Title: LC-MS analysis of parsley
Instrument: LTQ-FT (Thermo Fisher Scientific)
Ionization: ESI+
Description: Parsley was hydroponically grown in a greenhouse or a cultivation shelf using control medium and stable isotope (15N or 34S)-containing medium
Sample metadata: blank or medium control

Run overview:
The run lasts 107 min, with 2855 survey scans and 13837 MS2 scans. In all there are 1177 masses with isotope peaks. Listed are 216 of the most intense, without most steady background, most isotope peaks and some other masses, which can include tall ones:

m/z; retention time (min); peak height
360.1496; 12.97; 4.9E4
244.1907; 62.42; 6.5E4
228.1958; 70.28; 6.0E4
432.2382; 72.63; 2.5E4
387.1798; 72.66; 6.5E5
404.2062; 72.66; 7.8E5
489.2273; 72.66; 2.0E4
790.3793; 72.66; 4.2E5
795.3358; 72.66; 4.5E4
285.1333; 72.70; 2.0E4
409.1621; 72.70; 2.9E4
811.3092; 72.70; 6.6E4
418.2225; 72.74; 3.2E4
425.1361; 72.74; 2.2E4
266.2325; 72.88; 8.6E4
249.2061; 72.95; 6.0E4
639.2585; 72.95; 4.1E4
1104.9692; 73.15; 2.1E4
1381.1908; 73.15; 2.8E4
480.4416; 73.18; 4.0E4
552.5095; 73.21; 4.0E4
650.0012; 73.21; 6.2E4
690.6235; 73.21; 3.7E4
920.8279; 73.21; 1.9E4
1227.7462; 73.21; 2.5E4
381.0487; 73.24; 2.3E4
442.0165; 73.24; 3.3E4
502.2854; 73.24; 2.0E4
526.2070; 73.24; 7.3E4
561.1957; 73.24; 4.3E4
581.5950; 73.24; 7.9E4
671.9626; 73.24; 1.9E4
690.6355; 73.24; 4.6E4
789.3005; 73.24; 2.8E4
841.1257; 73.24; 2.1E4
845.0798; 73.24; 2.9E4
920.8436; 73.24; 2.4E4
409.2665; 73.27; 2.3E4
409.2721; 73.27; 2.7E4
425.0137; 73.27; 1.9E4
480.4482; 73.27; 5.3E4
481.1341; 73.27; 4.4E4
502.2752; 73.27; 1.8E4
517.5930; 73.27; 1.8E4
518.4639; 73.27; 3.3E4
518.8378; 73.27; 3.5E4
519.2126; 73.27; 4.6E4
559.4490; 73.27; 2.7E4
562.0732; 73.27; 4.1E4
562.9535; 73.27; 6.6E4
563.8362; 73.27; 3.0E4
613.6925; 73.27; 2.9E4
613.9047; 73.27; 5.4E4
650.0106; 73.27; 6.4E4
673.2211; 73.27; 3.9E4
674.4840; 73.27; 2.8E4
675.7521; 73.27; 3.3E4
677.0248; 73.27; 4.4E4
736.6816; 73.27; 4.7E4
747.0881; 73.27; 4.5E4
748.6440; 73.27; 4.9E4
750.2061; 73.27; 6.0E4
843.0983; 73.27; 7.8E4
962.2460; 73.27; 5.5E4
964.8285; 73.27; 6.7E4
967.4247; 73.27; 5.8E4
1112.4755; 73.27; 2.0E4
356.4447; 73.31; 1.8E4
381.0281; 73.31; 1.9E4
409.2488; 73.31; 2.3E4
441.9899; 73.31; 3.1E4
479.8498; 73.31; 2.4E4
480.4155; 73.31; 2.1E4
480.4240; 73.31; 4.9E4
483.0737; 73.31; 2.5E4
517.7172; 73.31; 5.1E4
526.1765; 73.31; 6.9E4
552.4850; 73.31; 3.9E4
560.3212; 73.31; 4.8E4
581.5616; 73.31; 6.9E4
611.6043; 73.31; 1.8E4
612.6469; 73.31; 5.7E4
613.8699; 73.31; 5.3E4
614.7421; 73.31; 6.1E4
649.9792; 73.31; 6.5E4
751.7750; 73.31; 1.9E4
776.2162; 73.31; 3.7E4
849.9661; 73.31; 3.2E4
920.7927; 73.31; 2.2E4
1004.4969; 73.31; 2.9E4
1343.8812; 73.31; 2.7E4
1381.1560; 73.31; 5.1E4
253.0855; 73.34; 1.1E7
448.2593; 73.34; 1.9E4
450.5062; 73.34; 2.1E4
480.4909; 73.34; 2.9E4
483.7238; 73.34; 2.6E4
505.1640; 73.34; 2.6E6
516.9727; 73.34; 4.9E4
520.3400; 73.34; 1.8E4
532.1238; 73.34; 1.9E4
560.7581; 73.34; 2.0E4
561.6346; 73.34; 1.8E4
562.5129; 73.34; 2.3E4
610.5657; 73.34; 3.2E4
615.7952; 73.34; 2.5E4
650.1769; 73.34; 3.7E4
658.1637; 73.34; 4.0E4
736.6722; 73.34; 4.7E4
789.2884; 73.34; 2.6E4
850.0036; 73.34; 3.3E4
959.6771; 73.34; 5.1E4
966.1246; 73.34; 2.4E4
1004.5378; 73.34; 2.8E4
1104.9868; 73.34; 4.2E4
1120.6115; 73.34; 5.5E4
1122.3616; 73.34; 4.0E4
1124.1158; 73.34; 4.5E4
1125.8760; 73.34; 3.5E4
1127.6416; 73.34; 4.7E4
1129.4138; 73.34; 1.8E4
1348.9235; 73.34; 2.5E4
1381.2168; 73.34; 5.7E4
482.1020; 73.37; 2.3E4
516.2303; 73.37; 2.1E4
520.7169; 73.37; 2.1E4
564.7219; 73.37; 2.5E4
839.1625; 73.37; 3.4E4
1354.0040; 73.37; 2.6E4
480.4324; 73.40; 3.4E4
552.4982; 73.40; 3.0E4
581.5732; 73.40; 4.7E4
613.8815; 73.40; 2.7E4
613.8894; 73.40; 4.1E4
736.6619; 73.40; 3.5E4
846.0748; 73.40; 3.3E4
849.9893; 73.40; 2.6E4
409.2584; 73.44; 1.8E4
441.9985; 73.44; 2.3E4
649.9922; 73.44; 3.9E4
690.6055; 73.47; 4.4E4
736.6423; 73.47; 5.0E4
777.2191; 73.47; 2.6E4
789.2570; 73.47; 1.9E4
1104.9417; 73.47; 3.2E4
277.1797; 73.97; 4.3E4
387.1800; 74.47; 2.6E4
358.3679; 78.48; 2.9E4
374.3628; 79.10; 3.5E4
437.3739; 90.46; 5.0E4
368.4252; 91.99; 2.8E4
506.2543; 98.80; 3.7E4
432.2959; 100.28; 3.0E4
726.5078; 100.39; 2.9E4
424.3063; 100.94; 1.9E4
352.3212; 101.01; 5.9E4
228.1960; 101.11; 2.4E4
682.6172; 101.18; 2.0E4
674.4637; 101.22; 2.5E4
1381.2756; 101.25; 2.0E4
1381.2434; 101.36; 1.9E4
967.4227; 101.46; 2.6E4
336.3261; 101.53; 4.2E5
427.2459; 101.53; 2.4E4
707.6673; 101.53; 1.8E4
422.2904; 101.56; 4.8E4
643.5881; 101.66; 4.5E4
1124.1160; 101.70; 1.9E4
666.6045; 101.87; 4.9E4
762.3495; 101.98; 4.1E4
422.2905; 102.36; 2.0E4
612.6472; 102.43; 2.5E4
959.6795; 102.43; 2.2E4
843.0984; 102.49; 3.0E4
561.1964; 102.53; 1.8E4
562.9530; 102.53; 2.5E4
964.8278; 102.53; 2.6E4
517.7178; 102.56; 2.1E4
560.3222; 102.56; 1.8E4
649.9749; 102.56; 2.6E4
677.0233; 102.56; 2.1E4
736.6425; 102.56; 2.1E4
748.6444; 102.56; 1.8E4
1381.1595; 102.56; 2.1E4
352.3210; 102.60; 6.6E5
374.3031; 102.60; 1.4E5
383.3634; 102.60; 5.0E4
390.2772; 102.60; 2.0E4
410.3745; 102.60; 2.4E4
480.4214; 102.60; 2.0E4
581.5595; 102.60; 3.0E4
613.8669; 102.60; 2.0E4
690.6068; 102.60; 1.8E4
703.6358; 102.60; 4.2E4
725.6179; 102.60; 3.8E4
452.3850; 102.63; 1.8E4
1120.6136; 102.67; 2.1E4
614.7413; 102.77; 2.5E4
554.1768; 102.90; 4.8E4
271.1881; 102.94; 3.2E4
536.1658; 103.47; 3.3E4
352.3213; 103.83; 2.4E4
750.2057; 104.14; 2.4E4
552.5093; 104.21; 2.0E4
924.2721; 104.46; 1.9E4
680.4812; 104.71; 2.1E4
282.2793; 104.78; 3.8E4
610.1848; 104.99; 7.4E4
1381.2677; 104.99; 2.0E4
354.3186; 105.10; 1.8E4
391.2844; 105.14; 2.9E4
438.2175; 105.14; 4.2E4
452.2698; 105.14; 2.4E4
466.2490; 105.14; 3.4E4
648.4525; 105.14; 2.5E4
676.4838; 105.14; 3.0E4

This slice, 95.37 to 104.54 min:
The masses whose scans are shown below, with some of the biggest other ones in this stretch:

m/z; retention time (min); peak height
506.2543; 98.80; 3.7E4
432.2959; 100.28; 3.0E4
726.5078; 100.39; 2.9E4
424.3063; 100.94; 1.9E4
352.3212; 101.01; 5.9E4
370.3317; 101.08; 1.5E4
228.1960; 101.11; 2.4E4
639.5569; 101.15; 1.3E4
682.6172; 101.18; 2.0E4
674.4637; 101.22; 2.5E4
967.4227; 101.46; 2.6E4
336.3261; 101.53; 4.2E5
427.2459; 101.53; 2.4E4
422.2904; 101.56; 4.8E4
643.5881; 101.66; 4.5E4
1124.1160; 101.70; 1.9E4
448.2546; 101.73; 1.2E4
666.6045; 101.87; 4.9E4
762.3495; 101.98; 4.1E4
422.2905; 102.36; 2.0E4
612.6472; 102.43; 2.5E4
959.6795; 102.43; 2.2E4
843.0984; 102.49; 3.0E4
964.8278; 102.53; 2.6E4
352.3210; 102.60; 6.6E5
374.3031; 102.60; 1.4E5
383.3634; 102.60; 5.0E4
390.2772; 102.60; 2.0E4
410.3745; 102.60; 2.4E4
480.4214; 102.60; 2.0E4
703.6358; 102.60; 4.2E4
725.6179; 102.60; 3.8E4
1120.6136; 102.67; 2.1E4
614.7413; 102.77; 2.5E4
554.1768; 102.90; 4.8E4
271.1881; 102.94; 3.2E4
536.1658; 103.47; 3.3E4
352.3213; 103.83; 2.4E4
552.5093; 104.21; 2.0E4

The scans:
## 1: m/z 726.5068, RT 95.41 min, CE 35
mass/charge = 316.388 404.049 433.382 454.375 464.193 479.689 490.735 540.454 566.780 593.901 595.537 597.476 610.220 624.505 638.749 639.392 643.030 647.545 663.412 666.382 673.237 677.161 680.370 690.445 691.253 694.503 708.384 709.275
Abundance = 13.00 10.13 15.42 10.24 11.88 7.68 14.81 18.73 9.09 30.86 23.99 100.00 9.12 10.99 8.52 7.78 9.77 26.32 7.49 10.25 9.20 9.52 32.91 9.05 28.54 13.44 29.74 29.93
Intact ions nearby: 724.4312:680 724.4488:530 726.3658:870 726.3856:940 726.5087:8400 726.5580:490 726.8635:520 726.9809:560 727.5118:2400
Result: Tentatively the lipid PC 32:4 (C40H72NO8P, [M+H]+). Some main peaks are unassigned, so the spectrum may be mixed.

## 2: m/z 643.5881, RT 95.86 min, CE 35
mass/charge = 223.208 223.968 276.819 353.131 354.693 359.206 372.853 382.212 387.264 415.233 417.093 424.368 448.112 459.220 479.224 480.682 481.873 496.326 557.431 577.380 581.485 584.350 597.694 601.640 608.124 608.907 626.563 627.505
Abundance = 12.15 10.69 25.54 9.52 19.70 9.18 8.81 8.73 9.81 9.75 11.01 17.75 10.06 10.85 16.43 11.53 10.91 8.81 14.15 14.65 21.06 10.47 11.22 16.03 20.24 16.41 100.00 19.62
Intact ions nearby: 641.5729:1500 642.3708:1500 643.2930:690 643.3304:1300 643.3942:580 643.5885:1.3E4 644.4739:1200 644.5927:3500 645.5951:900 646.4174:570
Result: Candidate ion formulas, none certain: C40H75N4O2+ 0.22. Neutral losses: NH3 to 626.563.

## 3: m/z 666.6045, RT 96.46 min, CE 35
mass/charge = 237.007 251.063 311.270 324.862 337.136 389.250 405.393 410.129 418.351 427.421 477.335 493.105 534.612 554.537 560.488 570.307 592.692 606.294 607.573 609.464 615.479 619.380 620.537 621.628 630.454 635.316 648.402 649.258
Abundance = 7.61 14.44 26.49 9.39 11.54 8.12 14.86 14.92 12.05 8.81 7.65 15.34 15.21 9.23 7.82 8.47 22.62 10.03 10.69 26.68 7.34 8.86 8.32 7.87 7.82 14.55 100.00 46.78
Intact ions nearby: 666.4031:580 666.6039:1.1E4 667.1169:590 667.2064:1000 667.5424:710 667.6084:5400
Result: Best ion formula, uncertain: C41H80NO5+. This scan alone may not settle the call. Some main peaks are unassigned, so the spectrum may be mixed.

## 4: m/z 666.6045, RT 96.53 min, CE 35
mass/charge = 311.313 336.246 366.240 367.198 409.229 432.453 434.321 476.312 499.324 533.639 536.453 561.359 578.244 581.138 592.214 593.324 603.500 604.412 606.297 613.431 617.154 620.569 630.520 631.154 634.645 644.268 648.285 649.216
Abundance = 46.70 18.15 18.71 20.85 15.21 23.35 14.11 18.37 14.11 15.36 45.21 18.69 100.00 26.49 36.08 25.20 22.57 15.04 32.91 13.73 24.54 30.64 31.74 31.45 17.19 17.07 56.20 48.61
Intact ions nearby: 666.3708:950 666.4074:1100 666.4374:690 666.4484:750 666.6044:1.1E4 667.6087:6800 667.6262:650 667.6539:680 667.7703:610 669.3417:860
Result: Best ion formula, uncertain: C41H80NO5+. This scan alone may not settle the call. Some main peaks are unassigned, so the spectrum may be mixed.

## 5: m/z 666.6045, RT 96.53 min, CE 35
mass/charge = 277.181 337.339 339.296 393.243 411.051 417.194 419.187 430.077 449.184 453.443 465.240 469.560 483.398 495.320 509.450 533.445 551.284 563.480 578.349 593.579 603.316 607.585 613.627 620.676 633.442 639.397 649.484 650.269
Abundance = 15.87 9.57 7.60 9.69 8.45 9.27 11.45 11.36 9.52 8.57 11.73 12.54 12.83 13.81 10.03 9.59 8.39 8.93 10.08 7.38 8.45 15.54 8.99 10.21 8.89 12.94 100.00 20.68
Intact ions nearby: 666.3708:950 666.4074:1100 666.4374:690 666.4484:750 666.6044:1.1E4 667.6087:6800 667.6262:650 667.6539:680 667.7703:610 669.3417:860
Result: Best ion formula, uncertain: C41H80NO5+. This scan alone may not settle the call. Some main peaks are unassigned, so the spectrum may be mixed.

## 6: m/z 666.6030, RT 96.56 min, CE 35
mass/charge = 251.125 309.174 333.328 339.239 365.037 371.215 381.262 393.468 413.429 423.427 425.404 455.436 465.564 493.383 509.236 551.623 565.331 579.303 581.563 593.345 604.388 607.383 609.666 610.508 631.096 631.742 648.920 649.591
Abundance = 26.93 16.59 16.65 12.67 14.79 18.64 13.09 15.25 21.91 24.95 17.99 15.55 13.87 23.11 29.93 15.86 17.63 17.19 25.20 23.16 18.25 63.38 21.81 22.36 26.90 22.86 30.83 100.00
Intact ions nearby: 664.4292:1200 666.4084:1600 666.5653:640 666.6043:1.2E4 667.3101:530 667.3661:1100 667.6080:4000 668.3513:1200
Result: Best ion formula, uncertain: C41H80NO5+. This scan alone may not settle the call. Some main peaks are unassigned, so the spectrum may be mixed.

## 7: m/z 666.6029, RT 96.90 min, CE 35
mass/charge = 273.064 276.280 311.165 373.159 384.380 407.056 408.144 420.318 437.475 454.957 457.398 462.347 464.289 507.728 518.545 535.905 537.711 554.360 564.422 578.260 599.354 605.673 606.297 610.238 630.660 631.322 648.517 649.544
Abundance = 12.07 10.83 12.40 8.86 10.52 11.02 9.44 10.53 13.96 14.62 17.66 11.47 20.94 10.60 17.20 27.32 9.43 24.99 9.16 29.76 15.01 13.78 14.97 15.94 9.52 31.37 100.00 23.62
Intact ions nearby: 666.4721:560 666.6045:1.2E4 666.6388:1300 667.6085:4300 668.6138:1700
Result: Best ion formula, uncertain: C41H80NO5+. This scan alone may not settle the call. Some main peaks are unassigned, so the spectrum may be mixed.

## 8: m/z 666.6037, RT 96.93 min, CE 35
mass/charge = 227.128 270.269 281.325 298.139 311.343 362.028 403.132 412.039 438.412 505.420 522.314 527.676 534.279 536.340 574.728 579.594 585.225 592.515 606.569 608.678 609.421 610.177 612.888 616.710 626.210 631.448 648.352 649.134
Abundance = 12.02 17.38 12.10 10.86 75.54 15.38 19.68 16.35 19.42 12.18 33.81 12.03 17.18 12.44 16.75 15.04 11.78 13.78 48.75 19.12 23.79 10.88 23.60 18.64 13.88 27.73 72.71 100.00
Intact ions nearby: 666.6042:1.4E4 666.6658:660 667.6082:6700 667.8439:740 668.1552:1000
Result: Best ion formula, uncertain: C41H80NO5+. This scan alone may not settle the call. Some main peaks are unassigned, so the spectrum may be mixed.

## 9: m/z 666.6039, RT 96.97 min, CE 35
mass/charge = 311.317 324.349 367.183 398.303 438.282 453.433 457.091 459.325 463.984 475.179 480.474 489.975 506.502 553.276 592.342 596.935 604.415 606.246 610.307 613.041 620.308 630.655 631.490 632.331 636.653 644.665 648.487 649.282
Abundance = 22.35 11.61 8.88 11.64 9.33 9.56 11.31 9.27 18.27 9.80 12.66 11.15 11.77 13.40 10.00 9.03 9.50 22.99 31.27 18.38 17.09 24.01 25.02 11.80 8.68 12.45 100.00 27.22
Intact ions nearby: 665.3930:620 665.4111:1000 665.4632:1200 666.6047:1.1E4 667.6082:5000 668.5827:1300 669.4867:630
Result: Best ion formula, uncertain: C41H80NO5+. This scan alone may not settle the call. Some main peaks are unassigned, so the spectrum may be mixed.

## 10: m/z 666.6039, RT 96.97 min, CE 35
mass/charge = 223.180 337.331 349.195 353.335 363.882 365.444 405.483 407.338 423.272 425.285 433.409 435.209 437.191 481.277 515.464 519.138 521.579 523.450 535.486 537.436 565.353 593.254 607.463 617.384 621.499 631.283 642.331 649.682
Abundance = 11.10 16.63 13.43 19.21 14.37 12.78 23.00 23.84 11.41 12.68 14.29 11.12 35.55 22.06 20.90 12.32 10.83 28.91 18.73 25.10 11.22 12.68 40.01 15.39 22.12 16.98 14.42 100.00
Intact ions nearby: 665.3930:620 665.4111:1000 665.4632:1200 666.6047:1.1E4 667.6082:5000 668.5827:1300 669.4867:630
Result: Best ion formula, uncertain: C41H80NO5+. This scan alone may not settle the call. Some main peaks are unassigned, so the spectrum may be mixed.

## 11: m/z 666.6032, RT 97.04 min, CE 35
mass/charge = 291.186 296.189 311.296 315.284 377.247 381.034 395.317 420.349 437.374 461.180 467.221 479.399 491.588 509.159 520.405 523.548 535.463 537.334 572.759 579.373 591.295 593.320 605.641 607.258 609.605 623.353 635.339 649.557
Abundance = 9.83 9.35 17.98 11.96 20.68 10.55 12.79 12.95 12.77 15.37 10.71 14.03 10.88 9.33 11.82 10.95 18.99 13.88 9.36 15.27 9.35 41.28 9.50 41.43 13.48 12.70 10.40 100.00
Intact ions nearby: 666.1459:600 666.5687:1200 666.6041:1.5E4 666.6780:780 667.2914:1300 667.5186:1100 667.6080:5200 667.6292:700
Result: Best ion formula, uncertain: C41H80NO5+. This scan alone may not settle the call. Some main peaks are unassigned, so the spectrum may be mixed.

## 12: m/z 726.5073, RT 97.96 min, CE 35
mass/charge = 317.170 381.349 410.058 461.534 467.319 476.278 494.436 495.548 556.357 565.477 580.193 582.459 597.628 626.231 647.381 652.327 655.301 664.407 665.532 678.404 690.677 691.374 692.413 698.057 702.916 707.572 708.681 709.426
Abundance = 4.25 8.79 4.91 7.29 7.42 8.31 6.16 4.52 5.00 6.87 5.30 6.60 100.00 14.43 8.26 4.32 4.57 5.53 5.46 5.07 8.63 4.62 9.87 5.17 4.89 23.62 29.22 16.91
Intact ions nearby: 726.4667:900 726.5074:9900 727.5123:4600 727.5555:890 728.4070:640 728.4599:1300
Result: Best ion formula, uncertain: C40H73NO8P+. Some main peaks are unassigned, so the spectrum may be mixed.

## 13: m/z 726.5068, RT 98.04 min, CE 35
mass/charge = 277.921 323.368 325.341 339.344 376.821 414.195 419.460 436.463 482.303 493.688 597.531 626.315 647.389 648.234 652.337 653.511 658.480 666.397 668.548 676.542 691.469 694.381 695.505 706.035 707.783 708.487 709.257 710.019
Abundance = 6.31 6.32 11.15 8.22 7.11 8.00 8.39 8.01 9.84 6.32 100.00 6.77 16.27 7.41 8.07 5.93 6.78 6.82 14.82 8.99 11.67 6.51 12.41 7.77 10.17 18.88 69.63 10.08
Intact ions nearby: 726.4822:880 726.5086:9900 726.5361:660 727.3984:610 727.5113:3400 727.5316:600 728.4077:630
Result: Best ion formula, uncertain: C40H73NO8P+.

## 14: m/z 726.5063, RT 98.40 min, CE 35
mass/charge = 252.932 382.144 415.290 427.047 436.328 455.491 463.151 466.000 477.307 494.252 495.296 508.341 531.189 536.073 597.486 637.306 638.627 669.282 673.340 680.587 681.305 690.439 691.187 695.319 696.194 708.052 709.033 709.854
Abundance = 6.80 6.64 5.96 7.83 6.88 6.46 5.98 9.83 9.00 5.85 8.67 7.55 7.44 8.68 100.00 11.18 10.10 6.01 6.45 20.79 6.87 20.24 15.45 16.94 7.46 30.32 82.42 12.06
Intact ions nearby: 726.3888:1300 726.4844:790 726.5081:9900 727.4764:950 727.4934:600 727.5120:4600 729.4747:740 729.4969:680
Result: Best ion formula, uncertain: C40H73NO8P+. Some main peaks are unassigned, so the spectrum may be mixed.

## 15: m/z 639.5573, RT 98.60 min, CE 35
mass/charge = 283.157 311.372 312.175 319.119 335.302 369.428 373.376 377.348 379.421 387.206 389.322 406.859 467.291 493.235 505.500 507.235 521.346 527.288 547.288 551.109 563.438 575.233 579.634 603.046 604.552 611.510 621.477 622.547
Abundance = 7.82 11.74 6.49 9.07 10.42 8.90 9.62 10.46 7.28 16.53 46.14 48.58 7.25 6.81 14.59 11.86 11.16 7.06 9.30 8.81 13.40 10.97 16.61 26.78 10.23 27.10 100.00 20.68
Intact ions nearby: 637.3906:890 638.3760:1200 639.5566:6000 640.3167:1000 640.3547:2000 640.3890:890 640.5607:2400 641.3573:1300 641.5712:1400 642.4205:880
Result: Best ion formula, uncertain: C39H75O6+. This scan alone may not settle the call. Some main peaks are unassigned, so the spectrum may be mixed.

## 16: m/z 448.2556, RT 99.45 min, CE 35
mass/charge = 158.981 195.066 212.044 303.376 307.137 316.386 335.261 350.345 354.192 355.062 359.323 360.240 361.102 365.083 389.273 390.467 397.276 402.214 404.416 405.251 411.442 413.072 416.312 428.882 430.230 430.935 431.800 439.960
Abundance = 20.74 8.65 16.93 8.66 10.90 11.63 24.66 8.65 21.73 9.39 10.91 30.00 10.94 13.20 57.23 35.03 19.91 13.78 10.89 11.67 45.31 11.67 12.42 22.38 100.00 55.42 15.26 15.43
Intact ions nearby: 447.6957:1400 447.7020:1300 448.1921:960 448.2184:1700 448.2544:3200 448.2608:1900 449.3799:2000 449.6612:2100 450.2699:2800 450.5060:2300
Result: Unassigned. The spectrum may be mixed.

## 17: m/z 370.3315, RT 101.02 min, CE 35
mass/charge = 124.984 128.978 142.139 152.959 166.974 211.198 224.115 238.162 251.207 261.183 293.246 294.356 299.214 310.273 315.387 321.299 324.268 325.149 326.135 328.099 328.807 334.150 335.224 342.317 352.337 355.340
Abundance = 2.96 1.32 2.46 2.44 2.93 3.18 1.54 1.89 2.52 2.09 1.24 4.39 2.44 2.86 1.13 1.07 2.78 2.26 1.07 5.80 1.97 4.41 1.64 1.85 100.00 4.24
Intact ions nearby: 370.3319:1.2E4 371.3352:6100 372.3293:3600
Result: Best ion formula, uncertain: C22H44NO3+. Some main peaks are unassigned, so the spectrum may be mixed.

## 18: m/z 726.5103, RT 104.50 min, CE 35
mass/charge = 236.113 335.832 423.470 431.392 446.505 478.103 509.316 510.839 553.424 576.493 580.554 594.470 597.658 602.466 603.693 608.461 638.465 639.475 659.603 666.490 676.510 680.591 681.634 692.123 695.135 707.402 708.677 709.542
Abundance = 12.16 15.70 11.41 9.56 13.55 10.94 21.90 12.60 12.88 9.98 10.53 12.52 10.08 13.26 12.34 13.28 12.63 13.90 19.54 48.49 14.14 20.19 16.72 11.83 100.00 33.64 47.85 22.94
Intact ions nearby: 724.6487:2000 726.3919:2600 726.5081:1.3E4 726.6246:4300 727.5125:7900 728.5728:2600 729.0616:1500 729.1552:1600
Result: Neutral losses: C2H4O2 to 666.490, C5H8O4 to 594.470.

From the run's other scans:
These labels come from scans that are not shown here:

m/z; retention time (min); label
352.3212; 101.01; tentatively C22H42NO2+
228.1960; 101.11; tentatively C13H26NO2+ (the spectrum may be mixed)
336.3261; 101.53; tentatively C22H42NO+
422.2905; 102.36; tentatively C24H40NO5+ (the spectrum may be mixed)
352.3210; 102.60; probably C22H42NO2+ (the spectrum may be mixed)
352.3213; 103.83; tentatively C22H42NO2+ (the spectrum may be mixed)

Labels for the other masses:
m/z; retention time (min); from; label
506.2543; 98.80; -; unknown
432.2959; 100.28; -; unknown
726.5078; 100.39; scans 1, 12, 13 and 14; tentatively PC 32:4, C40H72NO8P [M+H]+ (the spectrum may be mixed)
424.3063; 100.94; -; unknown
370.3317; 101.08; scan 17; tentatively C22H44NO3+ (the spectrum may be mixed), in a PEG-type series, so probably a contaminant
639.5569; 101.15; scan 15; tentatively C39H75O6+ (the spectrum may be mixed)
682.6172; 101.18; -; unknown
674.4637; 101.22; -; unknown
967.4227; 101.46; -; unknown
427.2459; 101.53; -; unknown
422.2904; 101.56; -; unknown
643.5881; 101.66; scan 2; unknown
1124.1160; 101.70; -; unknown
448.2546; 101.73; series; likely an ethoxylated polymer, in a series 44.026 Da apart in neutral mass
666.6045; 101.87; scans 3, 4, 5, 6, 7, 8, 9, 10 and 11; tentatively C41H80NO5+ (the spectrum may be mixed)
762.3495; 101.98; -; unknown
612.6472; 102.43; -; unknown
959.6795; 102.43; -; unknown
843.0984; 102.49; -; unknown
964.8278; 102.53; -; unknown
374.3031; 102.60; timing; probably [M+Na]+ of the molecule that gives 352.3210 (C22H41NO2)
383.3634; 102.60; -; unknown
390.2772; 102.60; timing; probably [M+K]+ of the molecule that gives 352.3210 (C22H41NO2)
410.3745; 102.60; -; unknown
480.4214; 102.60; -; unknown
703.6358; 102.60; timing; probably [2M+H]+ of the molecule that gives 352.3210 (C22H41NO2)
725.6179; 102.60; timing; probably [2M+Na]+ of the molecule that gives 352.3210 (C22H41NO2)
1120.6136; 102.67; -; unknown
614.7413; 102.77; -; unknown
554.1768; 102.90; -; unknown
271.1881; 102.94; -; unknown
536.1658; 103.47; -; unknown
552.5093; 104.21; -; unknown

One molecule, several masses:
- At 102.60 min, 5 masses probably come from one molecule, C22H41NO2: 352.3210 [M+H]+, 374.3031 [M+Na]+, 390.2772 [M+K]+, 703.6358 [2M+H]+ and 725.6179 [2M+Na]+.